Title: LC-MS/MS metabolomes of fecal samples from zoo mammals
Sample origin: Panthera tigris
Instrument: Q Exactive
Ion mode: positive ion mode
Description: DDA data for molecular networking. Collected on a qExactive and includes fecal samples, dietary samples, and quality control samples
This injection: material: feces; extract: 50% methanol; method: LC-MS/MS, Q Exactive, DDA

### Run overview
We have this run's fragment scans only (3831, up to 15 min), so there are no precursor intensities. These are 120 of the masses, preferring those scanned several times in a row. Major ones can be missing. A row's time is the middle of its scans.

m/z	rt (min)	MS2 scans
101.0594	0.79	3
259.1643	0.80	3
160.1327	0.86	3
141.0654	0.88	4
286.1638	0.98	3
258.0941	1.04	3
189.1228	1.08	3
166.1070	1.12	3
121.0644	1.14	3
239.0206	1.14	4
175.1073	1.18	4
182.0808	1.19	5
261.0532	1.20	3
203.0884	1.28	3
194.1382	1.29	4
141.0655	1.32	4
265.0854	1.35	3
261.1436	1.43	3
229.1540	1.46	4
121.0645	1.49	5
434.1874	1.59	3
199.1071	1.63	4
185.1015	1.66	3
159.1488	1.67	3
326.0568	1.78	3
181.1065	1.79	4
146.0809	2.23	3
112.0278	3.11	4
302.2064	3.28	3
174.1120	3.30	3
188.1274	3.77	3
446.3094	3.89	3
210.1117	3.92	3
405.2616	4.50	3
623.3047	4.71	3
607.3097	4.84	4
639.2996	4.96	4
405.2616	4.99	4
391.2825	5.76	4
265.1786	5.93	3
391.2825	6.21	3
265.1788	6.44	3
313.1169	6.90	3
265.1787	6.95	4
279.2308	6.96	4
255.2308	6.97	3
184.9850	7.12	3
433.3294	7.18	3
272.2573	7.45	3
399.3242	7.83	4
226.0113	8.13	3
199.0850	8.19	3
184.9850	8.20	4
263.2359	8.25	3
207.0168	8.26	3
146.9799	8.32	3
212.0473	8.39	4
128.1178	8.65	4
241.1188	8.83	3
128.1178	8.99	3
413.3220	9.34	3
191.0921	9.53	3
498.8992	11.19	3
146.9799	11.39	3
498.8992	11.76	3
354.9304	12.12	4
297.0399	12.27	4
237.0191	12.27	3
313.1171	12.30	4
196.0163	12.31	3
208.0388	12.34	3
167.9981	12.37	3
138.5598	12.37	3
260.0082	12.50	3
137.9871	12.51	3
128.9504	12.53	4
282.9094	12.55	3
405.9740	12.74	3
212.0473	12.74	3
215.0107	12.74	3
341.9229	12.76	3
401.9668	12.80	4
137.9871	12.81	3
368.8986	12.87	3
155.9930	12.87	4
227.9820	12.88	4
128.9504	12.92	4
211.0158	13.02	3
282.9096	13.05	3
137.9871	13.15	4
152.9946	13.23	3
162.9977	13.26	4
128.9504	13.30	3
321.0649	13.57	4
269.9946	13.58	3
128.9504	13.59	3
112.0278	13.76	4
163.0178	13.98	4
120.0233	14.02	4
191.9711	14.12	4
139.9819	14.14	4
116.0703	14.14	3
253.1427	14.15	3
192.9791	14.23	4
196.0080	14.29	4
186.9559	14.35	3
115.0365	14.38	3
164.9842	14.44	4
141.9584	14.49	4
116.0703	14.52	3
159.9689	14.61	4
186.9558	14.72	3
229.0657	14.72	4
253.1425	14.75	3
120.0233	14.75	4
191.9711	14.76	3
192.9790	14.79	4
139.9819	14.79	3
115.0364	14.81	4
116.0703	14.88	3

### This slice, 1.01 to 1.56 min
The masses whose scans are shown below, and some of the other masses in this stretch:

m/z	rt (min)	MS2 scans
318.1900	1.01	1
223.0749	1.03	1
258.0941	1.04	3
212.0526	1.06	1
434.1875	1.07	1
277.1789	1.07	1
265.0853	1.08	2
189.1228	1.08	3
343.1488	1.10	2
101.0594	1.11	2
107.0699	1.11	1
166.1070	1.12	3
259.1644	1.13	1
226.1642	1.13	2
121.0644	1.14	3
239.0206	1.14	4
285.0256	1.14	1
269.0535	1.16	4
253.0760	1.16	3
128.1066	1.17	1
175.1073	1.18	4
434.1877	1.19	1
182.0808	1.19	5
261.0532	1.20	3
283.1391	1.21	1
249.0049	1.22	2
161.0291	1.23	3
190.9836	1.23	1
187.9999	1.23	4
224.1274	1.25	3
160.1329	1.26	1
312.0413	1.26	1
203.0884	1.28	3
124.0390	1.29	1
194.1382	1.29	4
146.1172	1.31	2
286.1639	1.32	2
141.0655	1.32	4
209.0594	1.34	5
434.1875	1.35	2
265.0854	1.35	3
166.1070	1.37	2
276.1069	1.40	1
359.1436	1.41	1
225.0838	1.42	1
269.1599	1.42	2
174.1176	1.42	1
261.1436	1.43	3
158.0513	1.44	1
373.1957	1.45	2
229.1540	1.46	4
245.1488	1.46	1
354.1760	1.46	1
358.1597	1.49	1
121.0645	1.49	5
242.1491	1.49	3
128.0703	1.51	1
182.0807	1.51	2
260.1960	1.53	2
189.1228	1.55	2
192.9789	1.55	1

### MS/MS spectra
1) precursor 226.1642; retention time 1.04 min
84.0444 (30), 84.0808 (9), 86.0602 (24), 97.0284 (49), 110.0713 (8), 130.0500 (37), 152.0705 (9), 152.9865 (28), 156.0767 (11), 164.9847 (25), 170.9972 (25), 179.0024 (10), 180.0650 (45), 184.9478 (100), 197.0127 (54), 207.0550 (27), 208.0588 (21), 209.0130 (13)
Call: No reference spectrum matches. Formula: undetermined. By mass alone: 84.0808 C5H10N+.

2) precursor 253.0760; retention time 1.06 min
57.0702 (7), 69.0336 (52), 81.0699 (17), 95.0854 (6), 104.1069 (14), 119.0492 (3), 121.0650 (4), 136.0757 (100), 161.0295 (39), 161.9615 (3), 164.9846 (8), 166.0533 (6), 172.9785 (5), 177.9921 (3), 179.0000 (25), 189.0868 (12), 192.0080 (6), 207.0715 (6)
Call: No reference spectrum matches. Formula: undetermined. By mass alone: 136.0757 C8H10NO+, 81.0699 C6H9+, 69.0336 C4H5O+, 57.0702 C4H9+. Possible markers: 136.0757 (tyrosine immonium).

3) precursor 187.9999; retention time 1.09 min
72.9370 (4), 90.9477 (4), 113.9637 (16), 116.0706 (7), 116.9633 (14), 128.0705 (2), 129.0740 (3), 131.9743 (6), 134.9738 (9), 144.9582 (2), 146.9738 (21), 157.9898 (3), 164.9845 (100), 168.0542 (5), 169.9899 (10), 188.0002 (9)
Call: Likely inorganic or metal-containing ion. Estimated probability 0.80.

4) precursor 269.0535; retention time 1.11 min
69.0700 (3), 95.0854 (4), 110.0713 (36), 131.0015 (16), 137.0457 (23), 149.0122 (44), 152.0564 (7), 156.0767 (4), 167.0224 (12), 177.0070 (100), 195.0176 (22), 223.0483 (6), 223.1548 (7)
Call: Likely metal adduct ion. Estimated probability 0.77.

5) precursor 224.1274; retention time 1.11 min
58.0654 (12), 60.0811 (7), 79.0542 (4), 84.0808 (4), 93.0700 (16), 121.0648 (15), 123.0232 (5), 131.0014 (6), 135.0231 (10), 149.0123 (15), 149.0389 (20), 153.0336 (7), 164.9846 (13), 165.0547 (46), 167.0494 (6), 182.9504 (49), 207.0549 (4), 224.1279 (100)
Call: Best ion formula, uncertain: C12H18NO3+.

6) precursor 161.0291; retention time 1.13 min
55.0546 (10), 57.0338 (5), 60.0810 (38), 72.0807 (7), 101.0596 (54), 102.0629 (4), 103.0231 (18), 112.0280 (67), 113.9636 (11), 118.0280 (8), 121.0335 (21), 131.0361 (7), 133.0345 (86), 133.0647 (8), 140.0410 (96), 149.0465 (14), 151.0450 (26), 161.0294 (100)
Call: Probably not a sample metabolite as such: magnesium adduct ion, MgC5H8NO2Na+. Estimated probability 0.67.

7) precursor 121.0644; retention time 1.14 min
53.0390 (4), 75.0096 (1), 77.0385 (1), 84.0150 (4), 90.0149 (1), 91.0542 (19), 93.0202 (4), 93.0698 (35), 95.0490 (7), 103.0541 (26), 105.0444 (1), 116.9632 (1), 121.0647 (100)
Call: Ion formula C8H9O+; adduct and structure open. Estimated probability 1.00.
Fragment ions:
53.0390 C4H5+
91.0542 C7H7+
93.0698 C7H9+
95.0490 C6H7O+
103.0541 C8H7+
121.0647 C8H9O+ (precursor)

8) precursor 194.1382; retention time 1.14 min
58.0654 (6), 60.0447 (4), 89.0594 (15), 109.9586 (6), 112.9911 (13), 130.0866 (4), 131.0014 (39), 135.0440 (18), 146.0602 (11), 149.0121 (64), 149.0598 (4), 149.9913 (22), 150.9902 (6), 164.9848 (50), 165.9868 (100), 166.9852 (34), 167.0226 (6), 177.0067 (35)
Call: Best ion formula, uncertain: C8H20NO4+. Another ion of the same compound would help confirm this. Much of the strong signal is not assigned to this ion.

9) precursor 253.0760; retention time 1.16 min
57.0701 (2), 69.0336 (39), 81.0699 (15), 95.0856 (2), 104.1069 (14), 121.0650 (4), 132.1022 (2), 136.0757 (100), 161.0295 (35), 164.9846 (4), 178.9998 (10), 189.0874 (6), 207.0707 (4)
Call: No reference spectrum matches. Formula: undetermined. By mass alone: 136.0757 C8H10NO+, 81.0699 C6H9+, 69.0336 C4H5O+. Possible markers: 136.0757 (tyrosine immonium).

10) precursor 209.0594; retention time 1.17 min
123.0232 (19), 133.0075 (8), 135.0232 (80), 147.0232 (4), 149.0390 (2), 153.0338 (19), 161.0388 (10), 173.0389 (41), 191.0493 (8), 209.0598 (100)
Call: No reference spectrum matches. Ranked ion formulas (unconfirmed): C14H9O2+ 0.86. Mass differences fit 2 H2O to 173.0389.

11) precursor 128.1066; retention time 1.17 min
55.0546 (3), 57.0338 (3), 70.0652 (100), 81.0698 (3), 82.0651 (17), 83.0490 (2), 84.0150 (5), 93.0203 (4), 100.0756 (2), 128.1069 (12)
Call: Ion formula C7H14NO+; adduct and structure open. Estimated probability 0.97.
Fragment ions:
70.0652 C4H8N+
82.0651 C5H8N+
128.1069 C7H14NO+ (precursor)

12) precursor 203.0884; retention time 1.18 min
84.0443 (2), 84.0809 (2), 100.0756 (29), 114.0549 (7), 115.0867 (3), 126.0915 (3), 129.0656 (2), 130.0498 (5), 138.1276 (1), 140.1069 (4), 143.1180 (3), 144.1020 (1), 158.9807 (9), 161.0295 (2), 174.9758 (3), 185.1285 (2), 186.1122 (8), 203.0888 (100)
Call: Best ion formula, uncertain: C7H16NaO5+. Another ion of the same compound would help confirm this.

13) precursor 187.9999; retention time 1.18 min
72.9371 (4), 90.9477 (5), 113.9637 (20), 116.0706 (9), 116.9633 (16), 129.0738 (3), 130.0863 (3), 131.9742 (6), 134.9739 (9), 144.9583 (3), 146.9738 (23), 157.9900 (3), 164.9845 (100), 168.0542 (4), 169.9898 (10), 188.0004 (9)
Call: Likely inorganic or metal-containing ion. Estimated probability 0.80.

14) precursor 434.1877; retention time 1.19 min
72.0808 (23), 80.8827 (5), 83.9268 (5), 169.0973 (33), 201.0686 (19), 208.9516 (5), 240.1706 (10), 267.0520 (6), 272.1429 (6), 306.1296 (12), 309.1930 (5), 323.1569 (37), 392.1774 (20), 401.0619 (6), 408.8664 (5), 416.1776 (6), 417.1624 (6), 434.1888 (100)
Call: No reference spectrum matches. Formula: undetermined. Mass differences fit NH3 to 417.1624, H2O to 416.1776. By mass alone: 169.0973 C8H13N2O2+, 72.0808 C4H10N+.

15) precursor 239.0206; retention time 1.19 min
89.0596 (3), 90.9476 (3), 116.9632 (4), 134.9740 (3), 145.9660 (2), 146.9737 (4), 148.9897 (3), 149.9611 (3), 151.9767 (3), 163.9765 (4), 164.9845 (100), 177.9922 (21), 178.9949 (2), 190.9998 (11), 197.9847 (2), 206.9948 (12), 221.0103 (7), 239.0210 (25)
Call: Probably not a sample metabolite as such: iron adduct ion, FeC6H15O6+. Estimated probability 0.93.

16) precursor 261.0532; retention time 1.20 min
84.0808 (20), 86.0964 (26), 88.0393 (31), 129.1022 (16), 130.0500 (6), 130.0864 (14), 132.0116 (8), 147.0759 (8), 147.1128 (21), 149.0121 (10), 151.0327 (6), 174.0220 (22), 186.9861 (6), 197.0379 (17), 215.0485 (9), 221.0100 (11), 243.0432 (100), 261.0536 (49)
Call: Best ion formula, uncertain: C9H13N2O5S+. Estimated probability 0.65.
Fragment ions:
84.0808 C5H10N+
88.0393 C3H6NO2+
129.1022 C6H13N2O+
130.0500 C5H8NO3+
130.0864 C6H12NO2+
132.0116 C4H6NO2S+
147.0759 C5H11N2O3+
151.0327 C7H7N2S+
174.0220 C6H8NO3S+
197.0379 C8H9N2O2S+
215.0485 C8H11N2O3S+
243.0432 C9H11N2O4S+
261.0536 C9H13N2O5S+ (precursor)

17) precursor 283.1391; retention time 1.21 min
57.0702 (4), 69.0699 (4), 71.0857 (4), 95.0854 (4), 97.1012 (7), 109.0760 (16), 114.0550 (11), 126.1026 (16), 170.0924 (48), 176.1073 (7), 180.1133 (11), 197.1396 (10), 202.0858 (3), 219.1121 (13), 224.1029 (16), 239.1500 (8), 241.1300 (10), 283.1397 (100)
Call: Ion C12H19N4O4+, likely [M+H]+ of C12H18N4O4; structure open. Estimated probability 0.98. Likely class: Peptidomimetics.
Fragment ions:
57.0702 C4H9+
69.0699 C5H9+
71.0857 C5H11+
95.0854 C7H11+
97.1012 C7H13+
109.0760 C6H9N2+
114.0550 C5H8NO2+
126.1026 C6H12N3+
170.0924 C7H12N3O2+
176.1073 C11H14NO+
180.1133 C9H14N3O+
197.1396 C9H17N4O+
224.1029 C10H14N3O3+
239.1500 C11H19N4O2+
241.1300 C10H17N4O3+
283.1397 C12H19N4O4+ (precursor)
Candidates for C12H18N4O4 [M+H]+, with the chance of each:
CC(=O)NCCC(=O)NC(Cc1cncn1C)C(=O)O (in silico) 0.19
not listed 0.81

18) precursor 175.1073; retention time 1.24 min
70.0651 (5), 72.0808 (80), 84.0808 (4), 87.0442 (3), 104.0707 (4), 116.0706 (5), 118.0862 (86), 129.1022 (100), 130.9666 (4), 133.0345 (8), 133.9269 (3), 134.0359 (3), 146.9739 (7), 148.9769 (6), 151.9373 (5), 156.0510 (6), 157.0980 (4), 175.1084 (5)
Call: Putatively Gly-Val (C7H14N2O3, [M+H]+): CC(C)C(N=C(O)CN)C(=O)O Could also be CC(CC(N)=O)NC(C)C(=O)O.
Fragment ions:
70.0651 C4H8N+
72.0808 C4H10N+
116.0706 C5H10NO2+
118.0862 C5H12NO2+
129.1022 C6H13N2O+
157.0980 C7H13N2O2+
175.1084 C7H15N2O3+ (precursor)

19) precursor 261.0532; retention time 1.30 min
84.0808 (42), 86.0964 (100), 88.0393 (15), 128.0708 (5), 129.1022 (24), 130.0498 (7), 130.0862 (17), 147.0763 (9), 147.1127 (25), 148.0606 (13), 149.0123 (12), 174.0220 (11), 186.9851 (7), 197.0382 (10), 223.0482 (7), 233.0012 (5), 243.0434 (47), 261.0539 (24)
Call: Best ion formula, uncertain: C9H13N2O5S+. Estimated probability 0.54.
Fragment ions:
84.0808 C5H10N+
88.0393 C3H6NO2+
128.0708 C6H10NO2+
129.1022 C6H13N2O+
130.0498 C5H8NO3+
130.0862 C6H12NO2+
147.0763 C5H11N2O3+
148.0606 C5H10NO4+
174.0220 C6H8NO3S+
197.0382 C8H9N2O2S+
243.0434 C9H11N2O4S+
261.0539 C9H13N2O5S+ (precursor)

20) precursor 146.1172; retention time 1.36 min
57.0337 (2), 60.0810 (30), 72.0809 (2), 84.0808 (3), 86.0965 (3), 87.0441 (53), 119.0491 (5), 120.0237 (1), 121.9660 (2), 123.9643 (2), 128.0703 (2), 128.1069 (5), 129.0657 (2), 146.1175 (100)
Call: Ion formula C7H16NO2+; adduct and structure open. Estimated probability 1.00.
Fragment ions:
60.0810 C3H10N+
72.0809 C4H10N+
84.0808 C5H10N+
86.0965 C5H12N+
87.0441 C4H7O2+
128.1069 C7H14NO+
146.1175 C7H16NO2+ (precursor)

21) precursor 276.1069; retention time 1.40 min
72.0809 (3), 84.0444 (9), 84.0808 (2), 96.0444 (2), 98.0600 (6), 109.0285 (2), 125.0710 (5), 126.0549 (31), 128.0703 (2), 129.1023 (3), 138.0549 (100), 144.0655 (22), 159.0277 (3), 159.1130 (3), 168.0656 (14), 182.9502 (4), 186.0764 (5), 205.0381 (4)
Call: Likely N-Acetylmuramic Acid, CC(=O)NC1C(O)OC(CO)C(O)C1OC(C)C(=O)O (C11H19NO8, [M+H-H2O]+). Estimated probability 0.76.
Fragment ions:
84.0444 C4H6NO+
98.0600 C5H8NO+
126.0549 C6H8NO2+
138.0549 C7H8NO2+
144.0655 C6H10NO3+
168.0656 C8H10NO3+
186.0764 C8H12NO4+
Candidates, with the chance of each:
N-Acetylmuramic Acid, CC(=O)NC1C(O)OC(CO)C(O)C1OC(C)C(=O)O as [M+H-H2O]+ 0.76
CC(O)=NC1C2OCC(O2)C(O)C1OC(C)C(=O)O as [M+H]+ 0.13
not listed 0.11

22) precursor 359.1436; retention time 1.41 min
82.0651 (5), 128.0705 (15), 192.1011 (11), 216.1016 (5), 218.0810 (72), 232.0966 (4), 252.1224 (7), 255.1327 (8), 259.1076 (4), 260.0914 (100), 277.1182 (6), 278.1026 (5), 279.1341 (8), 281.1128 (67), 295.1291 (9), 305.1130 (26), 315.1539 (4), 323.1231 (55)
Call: Ion C15H23N2O8+, likely [M+H]+ of C15H22N2O8; structure open. Estimated probability 0.95.
Fragment ions:
82.0651 C5H8N+
128.0705 C6H10NO2+
192.1011 C11H14NO2+
216.1016 C13H14NO2+
218.0810 C12H12NO3+
252.1224 C13H18NO4+
259.1076 C14H15N2O3+
260.0914 C14H14NO4+
277.1182 C14H17N2O4+
278.1026 C14H16NO5+
279.1341 C14H19N2O4+
281.1128 C13H17N2O5+
295.1291 C14H19N2O5+
305.1130 C15H17N2O5+
323.1231 C15H19N2O6+

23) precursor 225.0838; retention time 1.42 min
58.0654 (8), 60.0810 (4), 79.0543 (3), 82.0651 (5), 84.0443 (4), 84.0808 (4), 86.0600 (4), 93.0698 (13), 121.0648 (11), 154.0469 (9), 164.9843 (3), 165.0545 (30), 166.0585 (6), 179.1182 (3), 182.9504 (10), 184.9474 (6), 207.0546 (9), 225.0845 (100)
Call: Best ion formula, uncertain: C8H14N2NaO4+. Another ion of the same compound would help confirm this.

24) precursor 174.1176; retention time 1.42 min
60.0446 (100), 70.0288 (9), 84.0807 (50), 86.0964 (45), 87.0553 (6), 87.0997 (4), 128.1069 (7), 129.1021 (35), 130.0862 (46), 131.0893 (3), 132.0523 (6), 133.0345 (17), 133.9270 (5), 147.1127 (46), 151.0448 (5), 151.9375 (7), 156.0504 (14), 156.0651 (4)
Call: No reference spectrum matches. Formula: undetermined.

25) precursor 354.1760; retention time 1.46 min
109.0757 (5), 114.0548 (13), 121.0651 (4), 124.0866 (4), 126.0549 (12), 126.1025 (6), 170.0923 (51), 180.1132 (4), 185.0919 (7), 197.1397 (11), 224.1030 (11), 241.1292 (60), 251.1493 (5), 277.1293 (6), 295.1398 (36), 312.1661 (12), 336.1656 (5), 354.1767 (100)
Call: Ion C15H24N5O5+, likely [M+H]+ of C15H23N5O5; structure open. Estimated probability 1.00. Likely class: Peptidomimetics.
Fragment ions:
109.0757 C6H9N2+
114.0548 C5H8NO2+
121.0651 C8H9O+
124.0866 C6H10N3+
126.0549 C6H8NO2+
126.1025 C6H12N3+
170.0923 C7H12N3O2+
180.1132 C9H14N3O+
185.0919 C8H13N2O3+
197.1397 C9H17N4O+
224.1030 C10H14N3O3+
241.1292 C10H17N4O3+
251.1493 C12H19N4O2+
277.1293 C13H17N4O3+
295.1398 C13H19N4O4+
312.1661 C13H22N5O4+
336.1656 C15H22N5O4+
354.1767 C15H24N5O5+ (precursor)
Candidates for C15H23N5O5 [M+H]+, with the chance of each:
CC(=O)NCCC(=O)NCCC(=O)NC(Cc1cncn1C)C(=O)O (in silico) 0.23
not listed 0.77

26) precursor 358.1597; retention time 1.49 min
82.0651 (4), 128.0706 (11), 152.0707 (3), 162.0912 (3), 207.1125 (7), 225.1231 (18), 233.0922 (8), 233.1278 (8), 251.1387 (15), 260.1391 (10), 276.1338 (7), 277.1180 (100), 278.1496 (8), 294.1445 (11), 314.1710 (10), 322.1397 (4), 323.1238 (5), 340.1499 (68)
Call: Ion C15H24N3O7+, likely [M+H]+ of C15H23N3O7; structure open. Estimated probability 0.76.
Fragment ions:
128.0706 C6H10NO2+
207.1125 C11H15N2O2+
225.1231 C11H17N2O3+
233.0922 C12H13N2O3+
233.1278 C13H17N2O2+
251.1387 C13H19N2O3+
260.1391 C14H18N3O2+
276.1338 C14H18N3O3+
277.1180 C14H17N2O4+
278.1496 C14H20N3O3+
294.1445 C14H20N3O4+
314.1710 C14H24N3O5+
323.1238 C15H19N2O6+
340.1499 C15H22N3O6+

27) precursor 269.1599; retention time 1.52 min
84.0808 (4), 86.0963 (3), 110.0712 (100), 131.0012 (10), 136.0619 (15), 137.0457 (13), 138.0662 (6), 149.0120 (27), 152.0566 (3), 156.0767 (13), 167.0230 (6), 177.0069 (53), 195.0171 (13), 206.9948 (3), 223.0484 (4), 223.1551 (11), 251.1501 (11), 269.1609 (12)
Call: [M+H]+ of C12H20N4O3; a weak lead is Histidinyl-Isoleucine, CCC(C)C(NC(=O)C(N)Cc1c[nH]cn1)C(=O)O or something close to it. Estimated probability 0.54. Likely class: Carboxylic acids and derivatives.
Fragment ions:
84.0808 C5H10N+
110.0712 C5H8N3+
137.0457 C5H5N4O+
138.0662 C6H8N3O+
156.0767 C6H10N3O2+
223.1551 C11H19N4O+
251.1501 C12H19N4O2+
269.1609 C12H21N4O3+ (precursor)

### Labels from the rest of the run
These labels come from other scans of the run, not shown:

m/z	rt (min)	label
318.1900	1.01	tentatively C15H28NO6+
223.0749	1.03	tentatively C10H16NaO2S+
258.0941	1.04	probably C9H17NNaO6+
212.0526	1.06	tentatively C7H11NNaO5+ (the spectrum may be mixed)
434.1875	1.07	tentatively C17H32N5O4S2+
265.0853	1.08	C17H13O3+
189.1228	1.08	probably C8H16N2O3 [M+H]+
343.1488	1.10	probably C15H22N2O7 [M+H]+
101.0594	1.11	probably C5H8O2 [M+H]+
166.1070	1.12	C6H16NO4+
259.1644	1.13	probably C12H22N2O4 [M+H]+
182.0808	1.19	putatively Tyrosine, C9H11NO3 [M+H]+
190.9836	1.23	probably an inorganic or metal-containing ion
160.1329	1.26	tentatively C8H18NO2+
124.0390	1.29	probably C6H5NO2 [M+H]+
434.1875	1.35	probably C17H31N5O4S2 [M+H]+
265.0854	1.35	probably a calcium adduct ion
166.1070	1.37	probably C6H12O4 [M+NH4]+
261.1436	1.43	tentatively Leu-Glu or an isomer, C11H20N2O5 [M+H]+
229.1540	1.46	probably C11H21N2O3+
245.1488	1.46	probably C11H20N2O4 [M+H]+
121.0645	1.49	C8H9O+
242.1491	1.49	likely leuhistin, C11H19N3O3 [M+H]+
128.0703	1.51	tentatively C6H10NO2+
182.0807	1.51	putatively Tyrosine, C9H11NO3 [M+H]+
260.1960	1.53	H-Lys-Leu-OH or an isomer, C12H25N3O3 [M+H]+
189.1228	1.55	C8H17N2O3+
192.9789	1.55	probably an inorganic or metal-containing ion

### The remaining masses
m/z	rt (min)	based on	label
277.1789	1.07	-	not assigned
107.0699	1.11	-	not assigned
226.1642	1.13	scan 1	not assigned
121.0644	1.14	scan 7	C8H9O+
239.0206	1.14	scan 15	probably an iron adduct ion
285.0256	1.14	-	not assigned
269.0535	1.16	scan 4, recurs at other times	probably a metal adduct ion (perhaps background, or a peak's tail)
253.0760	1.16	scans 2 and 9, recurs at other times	not assigned (perhaps background, or a peak's tail)
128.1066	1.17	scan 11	C7H14NO+
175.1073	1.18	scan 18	putatively Gly-Val or an isomer, C7H14N2O3 [M+H]+
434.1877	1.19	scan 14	not assigned
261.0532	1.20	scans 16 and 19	tentatively C9H13N2O5S+
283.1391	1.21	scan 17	probably C12H18N4O4 [M+H]+
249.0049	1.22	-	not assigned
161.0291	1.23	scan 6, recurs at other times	probably a magnesium adduct ion (perhaps background, or a peak's tail)
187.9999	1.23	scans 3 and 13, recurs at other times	probably an inorganic or metal-containing ion (perhaps background, or a peak's tail)
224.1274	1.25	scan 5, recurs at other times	tentatively C12H18NO3+ (perhaps background, or a peak's tail)
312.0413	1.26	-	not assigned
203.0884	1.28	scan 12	tentatively C7H16NaO5+
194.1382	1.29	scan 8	tentatively C8H20NO4+ (the spectrum may be mixed)
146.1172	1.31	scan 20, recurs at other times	C7H16NO2+ (perhaps background, or a peak's tail)
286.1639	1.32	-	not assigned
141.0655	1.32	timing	probably [M+NH4]+ of the molecule that gives 124.0390 (C6H5NO2)
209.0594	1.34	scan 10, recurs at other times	not assigned (perhaps background, or a peak's tail)
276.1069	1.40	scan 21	likely N-Acetylmuramic Acid, C11H19NO8 [M+H-H2O]+
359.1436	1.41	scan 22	probably C15H22N2O8 [M+H]+
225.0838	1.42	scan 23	tentatively C8H14N2NaO4+
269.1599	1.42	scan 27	tentatively Histidinyl-Isoleucine or an isomer, C12H20N4O3 [M+H]+
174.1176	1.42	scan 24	not assigned
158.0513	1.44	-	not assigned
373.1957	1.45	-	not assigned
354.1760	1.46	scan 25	probably C15H23N5O5 [M+H]+
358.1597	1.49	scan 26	probably C15H23N3O7 [M+H]+

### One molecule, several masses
- At 1.29 min, 2 masses probably come from one molecule, C6H5NO2: 124.0390 [M+H]+ and 141.0655 [M+NH4]+.